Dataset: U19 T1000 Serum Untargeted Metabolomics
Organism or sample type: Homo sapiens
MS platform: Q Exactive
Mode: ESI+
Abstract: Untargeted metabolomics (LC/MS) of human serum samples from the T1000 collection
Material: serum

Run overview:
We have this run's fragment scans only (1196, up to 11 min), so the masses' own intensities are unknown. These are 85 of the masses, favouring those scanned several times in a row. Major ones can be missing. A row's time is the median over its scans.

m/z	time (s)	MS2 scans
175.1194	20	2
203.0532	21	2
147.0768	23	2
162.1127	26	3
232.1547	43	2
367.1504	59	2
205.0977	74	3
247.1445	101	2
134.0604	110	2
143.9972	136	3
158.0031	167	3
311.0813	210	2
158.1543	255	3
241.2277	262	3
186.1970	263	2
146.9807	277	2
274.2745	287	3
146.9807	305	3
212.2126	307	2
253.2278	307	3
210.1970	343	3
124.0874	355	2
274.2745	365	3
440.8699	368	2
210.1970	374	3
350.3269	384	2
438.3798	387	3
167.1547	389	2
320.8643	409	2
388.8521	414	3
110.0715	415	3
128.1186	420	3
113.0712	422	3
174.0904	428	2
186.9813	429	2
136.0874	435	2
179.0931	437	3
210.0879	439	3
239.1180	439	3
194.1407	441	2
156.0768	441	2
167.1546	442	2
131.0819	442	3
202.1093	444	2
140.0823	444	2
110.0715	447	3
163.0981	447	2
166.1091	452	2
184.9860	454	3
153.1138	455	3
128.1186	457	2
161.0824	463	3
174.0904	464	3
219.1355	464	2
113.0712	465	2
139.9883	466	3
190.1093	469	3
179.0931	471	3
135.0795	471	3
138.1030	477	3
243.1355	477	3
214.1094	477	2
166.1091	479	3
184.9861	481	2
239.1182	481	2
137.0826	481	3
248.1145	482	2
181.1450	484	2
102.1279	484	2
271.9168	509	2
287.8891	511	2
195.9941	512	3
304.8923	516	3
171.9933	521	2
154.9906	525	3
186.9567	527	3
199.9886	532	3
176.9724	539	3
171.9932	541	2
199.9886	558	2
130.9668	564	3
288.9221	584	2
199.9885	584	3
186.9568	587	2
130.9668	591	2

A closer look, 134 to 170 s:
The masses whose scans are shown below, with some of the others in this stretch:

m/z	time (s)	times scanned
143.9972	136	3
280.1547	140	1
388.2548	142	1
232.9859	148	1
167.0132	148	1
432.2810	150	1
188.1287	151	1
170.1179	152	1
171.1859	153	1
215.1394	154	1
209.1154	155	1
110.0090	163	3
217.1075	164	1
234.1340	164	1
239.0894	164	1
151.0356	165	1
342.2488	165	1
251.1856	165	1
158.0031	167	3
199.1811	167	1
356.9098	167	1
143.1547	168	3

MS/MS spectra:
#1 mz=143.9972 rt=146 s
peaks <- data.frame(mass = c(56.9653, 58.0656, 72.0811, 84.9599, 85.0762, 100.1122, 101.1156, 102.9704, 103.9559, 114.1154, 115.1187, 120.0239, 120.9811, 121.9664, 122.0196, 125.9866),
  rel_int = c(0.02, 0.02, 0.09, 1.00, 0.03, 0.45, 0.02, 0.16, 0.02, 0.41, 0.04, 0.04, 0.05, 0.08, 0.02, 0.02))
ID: No formula scored well. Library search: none.

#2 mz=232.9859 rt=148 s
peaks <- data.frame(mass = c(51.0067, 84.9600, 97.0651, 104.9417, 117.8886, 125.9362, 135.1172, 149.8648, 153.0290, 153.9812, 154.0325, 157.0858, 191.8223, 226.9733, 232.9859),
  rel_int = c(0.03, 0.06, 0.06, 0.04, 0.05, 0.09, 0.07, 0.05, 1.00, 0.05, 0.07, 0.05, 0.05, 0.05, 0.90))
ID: Mass differences fit SO3 to 153.0290. No formula scored well. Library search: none.

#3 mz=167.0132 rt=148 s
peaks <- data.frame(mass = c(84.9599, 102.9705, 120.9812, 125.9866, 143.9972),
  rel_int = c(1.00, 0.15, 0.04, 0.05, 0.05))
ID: Reads as inorganic or metal-containing ion.

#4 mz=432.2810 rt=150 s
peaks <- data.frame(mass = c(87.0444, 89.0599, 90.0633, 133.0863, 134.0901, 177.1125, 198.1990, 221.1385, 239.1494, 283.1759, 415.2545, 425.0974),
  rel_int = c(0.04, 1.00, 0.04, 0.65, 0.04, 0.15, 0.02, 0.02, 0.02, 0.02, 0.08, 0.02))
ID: Likely Nonaethylene glycol, OCCOCCOCCOCCOCCOCCOCCOCCOCCO (C18H38O10, [M+NH4]+). Class: Organooxygen compounds.
Fragment ions:
415.2545 C18H39O10+
177.1125 C8H17O4+ from *CCOCCOCCOCCO
133.0863 C6H13O3+ from *CCOCCOCCO
89.0599 C4H9O2+ from *CCOCCO
87.0444 C4H7O2+
Candidates for C18H38O10 [M+NH4]+, with the chance of each:
Nonaethylene glycol, OCCOCCOCCOCCOCCOCCOCCOCCOCCO 0.87
none of these 0.13

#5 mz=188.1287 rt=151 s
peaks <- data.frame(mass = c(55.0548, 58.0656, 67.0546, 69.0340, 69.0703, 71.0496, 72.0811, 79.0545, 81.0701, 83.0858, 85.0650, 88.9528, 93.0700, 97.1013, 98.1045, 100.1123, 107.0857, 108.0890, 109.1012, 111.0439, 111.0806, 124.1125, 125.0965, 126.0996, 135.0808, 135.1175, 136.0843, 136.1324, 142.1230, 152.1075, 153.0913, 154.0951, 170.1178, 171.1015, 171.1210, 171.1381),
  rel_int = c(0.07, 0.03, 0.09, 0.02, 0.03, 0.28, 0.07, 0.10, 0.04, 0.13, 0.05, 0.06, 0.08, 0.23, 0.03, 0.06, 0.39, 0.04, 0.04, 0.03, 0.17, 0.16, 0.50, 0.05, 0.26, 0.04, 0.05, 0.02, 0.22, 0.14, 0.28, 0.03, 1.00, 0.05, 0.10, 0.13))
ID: [M+H]+ of C9H17NO3; best candidate, uncertain: 9-amino-9-oxononanoic acid, NC(=O)CCCCCCCC(=O)O.
Fragment ions:
171.1015 C9H15O3+
170.1178 C9H16NO2+
153.0913 C9H13O2+
152.1075 C9H14NO+
142.1230 C8H16NO+
135.0808 C9H11O+
125.0965 C8H13O+
124.1125 C8H14N+
111.0806 C7H11O+
109.1012 C8H13+
107.0857 C8H11+
100.1123 C6H14N+
97.1013 C7H13+
93.0700 C7H9+
85.0650 C5H9O+
83.0858 C6H11+
79.0545 C6H7+
72.0811 C4H10N+
71.0496 C4H7O+
67.0546 C5H7+
55.0548 C4H7+
Candidates for C9H17NO3 [M+H]+, with the chance of each:
9-amino-9-oxononanoic acid, NC(=O)CCCCCCCC(=O)O 0.50
8-amino-7-oxononanoic acid, CC(N)C(=O)CCCCCC(=O)O 0.07
8-amino-2-methyl-8-oxooctanoic acid, CC(CCCCCC(N)=O)C(=O)O 0.05
none of these 0.38

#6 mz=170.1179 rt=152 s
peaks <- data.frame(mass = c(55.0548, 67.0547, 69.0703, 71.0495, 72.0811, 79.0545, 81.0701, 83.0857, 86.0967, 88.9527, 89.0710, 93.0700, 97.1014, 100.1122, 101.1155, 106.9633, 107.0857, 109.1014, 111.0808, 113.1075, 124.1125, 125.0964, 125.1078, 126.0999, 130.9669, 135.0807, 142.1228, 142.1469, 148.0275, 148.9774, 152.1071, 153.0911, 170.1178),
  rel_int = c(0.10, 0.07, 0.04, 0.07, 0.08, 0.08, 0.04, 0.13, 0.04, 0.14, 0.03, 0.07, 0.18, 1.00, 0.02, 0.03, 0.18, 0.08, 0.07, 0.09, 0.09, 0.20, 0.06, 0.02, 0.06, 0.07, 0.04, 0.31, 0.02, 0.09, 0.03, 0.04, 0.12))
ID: Comes out with scan 5, and the two masses fit one molecule, C9H17NO3, as [M+H]+ there and [M+H-H2O]+ here. That would make the ion C9H16NO2+.
Fragment ions:
170.1178 C9H16NO2+ (precursor)
153.0911 C9H13O2+
142.1228 C8H16NO+
135.0807 C9H11O+
125.0964 C8H13O+
124.1125 C8H14N+
111.0808 C7H11O+
109.1014 C8H13+
107.0857 C8H11+
100.1122 C6H14N+
97.1014 C7H13+
93.0700 C7H9+
83.0857 C6H11+
79.0545 C6H7+
72.0811 C4H10N+
71.0495 C4H7O+
67.0547 C5H7+
55.0548 C4H7+

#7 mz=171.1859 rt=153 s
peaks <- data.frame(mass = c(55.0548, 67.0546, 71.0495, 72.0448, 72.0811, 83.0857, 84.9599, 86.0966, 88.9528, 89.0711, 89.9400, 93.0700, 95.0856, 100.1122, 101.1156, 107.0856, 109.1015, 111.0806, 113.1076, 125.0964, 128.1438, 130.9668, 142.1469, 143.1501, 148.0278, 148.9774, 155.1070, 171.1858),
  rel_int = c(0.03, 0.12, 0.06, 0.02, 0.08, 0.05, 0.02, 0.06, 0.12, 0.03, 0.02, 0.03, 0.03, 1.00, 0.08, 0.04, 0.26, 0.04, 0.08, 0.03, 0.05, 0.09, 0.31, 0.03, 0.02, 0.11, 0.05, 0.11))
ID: Ion C10H23N2+, likely [M+H]+ of C10H22N2; structure open.
Fragment ions:
171.1858 C10H23N2+ (precursor)
128.1438 C8H18N+
113.1076 C6H13N2+
100.1122 C6H14N+
86.0966 C5H12N+
83.0857 C6H11+
72.0811 C4H10N+
67.0546 C5H7+

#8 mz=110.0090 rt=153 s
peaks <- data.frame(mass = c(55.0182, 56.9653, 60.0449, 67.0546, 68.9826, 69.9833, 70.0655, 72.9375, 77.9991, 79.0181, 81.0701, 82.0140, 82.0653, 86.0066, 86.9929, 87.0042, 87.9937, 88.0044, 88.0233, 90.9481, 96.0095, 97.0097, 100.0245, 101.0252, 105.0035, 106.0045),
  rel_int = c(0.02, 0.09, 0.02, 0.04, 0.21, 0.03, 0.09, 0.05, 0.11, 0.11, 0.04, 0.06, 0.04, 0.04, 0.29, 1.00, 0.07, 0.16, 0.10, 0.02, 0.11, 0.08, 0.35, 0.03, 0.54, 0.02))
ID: Probably not a sample metabolite as such: magnesium adduct ion, MgC3H4NO2+.

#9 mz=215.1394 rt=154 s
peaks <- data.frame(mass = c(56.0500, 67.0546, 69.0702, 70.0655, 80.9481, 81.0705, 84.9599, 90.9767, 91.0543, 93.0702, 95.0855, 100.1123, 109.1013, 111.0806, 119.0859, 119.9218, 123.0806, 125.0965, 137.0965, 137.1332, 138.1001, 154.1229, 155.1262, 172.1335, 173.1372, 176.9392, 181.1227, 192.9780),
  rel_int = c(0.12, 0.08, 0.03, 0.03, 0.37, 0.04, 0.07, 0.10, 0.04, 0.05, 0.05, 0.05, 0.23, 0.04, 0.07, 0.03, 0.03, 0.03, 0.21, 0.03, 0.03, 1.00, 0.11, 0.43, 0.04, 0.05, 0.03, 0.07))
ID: [M+H]+ of C10H18N2O3; best candidate, uncertain: Dethiobiotin, CC1NC(=O)NC1CCCCCC(=O)O.
Fragment ions:
172.1335 C9H18NO2+
154.1229 C9H16NO+
137.0965 C9H13O+
119.0859 C9H11+
109.1013 C8H13+
100.1123 C6H14N+
95.0855 C7H11+
93.0702 C7H9+
67.0546 C5H7+
56.0500 C3H6N+
Candidates for C10H18N2O3 [M+H]+, with the chance of each:
Dethiobiotin, CC1NC(=O)NC1CCCCCC(=O)O 0.61
2-[1-[(carbamoylamino)methyl]cyclohexyl]acetic acid, NC(=O)NCC1(CC(=O)O)CCCCC1 0.10
none of these 0.29

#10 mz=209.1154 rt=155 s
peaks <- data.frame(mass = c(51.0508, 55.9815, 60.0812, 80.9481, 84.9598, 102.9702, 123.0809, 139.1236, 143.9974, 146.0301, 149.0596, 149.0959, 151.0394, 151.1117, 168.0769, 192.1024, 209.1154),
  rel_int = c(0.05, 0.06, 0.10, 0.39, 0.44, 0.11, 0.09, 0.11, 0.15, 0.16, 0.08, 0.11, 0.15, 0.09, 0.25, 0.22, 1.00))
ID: By mass alone: 168.0769 C7H10N3O2+, 151.1117 C10H15O+, 149.0959 C10H13O+, 139.1236 C8H15N2+, 60.0812 C3H10N+. No formula scored well. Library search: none.

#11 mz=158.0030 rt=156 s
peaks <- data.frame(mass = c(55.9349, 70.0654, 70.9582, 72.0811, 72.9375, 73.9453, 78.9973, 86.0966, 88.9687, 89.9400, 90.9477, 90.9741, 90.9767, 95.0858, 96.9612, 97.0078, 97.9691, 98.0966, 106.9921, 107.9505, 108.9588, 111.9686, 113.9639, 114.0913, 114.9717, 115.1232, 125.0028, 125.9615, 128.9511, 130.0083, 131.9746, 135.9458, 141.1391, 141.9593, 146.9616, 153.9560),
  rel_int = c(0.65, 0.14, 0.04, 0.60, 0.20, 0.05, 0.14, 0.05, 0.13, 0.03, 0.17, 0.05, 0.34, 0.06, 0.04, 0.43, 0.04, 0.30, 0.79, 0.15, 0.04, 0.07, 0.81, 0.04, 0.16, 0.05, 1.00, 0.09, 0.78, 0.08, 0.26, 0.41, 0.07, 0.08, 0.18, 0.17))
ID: Reads as inorganic or metal-containing ion. A better scan would help confirm this.

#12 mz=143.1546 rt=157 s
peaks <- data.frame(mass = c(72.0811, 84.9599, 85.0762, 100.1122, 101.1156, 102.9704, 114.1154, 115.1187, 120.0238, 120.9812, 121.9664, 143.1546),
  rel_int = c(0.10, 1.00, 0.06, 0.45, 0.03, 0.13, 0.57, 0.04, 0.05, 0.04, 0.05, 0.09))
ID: Ion C8H19N2+, likely [M+H]+ of C8H18N2; structure open.
Fragment ions:
143.1546 C8H19N2+ (precursor)
100.1122 C6H14N+
85.0762 C4H9N2+
72.0811 C4H10N+

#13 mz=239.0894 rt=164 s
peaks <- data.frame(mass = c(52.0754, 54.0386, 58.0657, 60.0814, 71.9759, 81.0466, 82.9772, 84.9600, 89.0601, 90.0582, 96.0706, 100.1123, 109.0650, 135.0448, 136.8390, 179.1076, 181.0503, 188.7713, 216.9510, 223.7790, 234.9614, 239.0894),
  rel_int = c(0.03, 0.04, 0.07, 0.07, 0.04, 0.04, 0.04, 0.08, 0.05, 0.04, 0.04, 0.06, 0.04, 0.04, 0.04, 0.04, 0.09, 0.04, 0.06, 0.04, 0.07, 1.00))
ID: The ion is C10H16NaO5+. Another ion of the same compound would help confirm this.

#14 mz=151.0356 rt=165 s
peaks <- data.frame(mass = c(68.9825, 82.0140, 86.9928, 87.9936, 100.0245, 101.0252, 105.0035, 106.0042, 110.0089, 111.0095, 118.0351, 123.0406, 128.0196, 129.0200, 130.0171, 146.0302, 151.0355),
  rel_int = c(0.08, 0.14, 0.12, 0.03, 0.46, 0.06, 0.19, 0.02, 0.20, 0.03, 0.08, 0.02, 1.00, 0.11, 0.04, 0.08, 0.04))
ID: Probably not a sample metabolite as such: magnesium adduct ion, MgC5H7N2O2+.

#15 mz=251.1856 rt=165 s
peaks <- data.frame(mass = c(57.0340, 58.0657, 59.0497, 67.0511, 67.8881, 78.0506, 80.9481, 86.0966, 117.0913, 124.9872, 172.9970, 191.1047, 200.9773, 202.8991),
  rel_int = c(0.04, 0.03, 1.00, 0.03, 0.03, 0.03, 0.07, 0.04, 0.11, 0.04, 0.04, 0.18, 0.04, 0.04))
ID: [M+H]+ of C12H26O5; best candidate, uncertain: Tetrapropylene glycol, CC(O)COC(C)COC(C)COC(C)CO.
Fragment ions:
117.0913 C6H13O2+
59.0497 C3H7O+
Candidates for C12H26O5 [M+H]+, with the chance of each:
Tetrapropylene glycol, CC(O)COC(C)COC(C)COC(C)CO 0.51
CC(O)COC(C)COCC(C)OCC(C)O 0.05
1-[2-[2-(2-hydroxypropoxy)propoxy]propoxy]propan-2-ol, CC(O)COCC(C)OCC(C)OCC(C)O 0.05
CC(O)COCC(C)OC(C)COCC(C)O 0.05
none of these 0.34

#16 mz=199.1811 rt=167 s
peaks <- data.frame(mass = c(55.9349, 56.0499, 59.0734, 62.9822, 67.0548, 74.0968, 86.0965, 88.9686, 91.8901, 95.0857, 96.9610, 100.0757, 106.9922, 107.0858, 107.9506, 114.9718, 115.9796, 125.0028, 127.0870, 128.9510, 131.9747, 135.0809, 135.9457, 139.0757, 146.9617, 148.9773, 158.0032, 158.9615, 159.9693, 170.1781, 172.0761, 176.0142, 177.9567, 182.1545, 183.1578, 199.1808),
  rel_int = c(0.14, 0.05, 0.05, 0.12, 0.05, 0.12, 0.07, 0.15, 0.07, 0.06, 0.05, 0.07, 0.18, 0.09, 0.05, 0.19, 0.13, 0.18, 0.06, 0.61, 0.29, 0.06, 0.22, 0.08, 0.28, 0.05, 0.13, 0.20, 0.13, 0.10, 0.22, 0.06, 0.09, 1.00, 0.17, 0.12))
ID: Tentative composition C11H23N2O+. Another ion of the same compound would help confirm this. Some main peaks are unassigned, so the spectrum may be mixed.

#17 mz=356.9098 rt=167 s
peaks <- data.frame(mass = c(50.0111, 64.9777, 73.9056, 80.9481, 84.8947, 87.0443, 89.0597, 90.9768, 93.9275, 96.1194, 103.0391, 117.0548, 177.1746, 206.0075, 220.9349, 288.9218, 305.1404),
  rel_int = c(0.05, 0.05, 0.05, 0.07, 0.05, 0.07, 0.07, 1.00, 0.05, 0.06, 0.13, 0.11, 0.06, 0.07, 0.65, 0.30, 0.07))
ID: By mass alone: 117.0548 C5H9O3+, 103.0391 C4H7O3+, 89.0597 C4H9O2+, 87.0443 C4H7O2+. No formula scored well. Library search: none.

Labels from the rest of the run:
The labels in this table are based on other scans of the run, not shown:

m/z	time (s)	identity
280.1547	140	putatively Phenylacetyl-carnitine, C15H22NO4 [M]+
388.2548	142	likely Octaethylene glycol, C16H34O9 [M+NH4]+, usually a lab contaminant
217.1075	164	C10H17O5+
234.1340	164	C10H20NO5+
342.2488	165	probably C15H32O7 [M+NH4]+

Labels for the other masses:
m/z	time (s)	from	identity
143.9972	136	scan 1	no label
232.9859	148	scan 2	no label
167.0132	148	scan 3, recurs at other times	probably an inorganic or metal-containing ion (perhaps background, or a peak's tail)
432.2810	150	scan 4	likely Nonaethylene glycol, C18H38O10 [M+NH4]+, usually a lab contaminant
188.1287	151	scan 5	tentatively 9-amino-9-oxononanoic acid, C9H17NO3 [M+H]+
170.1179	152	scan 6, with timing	probably [M+H-H2O]+ of the molecule that gives 188.1287 (tentatively 9-amino-9-oxononanoic acid)
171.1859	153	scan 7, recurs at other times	probably C10H22N2 [M+H]+ (perhaps background, or a peak's tail)
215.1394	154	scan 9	tentatively Dethiobiotin, C10H18N2O3 [M+H]+
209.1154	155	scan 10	no label
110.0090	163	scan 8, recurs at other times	probably a magnesium adduct ion (perhaps background, or a peak's tail)
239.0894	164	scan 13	probably C10H16NaO5+
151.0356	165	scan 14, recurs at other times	probably a magnesium adduct ion (perhaps background, or a peak's tail)
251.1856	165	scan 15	tentatively Tetrapropylene glycol, C12H26O5 [M+H]+, usually a lab contaminant
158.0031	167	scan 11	probably an inorganic or metal-containing ion
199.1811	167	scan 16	tentatively C11H23N2O+ (the spectrum may be mixed)
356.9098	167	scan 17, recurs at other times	no label (perhaps background, or a peak's tail)
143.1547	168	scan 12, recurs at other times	probably C8H18N2 [M+H]+ (perhaps background, or a peak's tail)

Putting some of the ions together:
- At 151 s, 2 masses probably come from one molecule, tentatively 9-amino-9-oxononanoic acid (C9H17NO3): 188.1287 [M+H]+ and 170.1179 [M+H-H2O]+.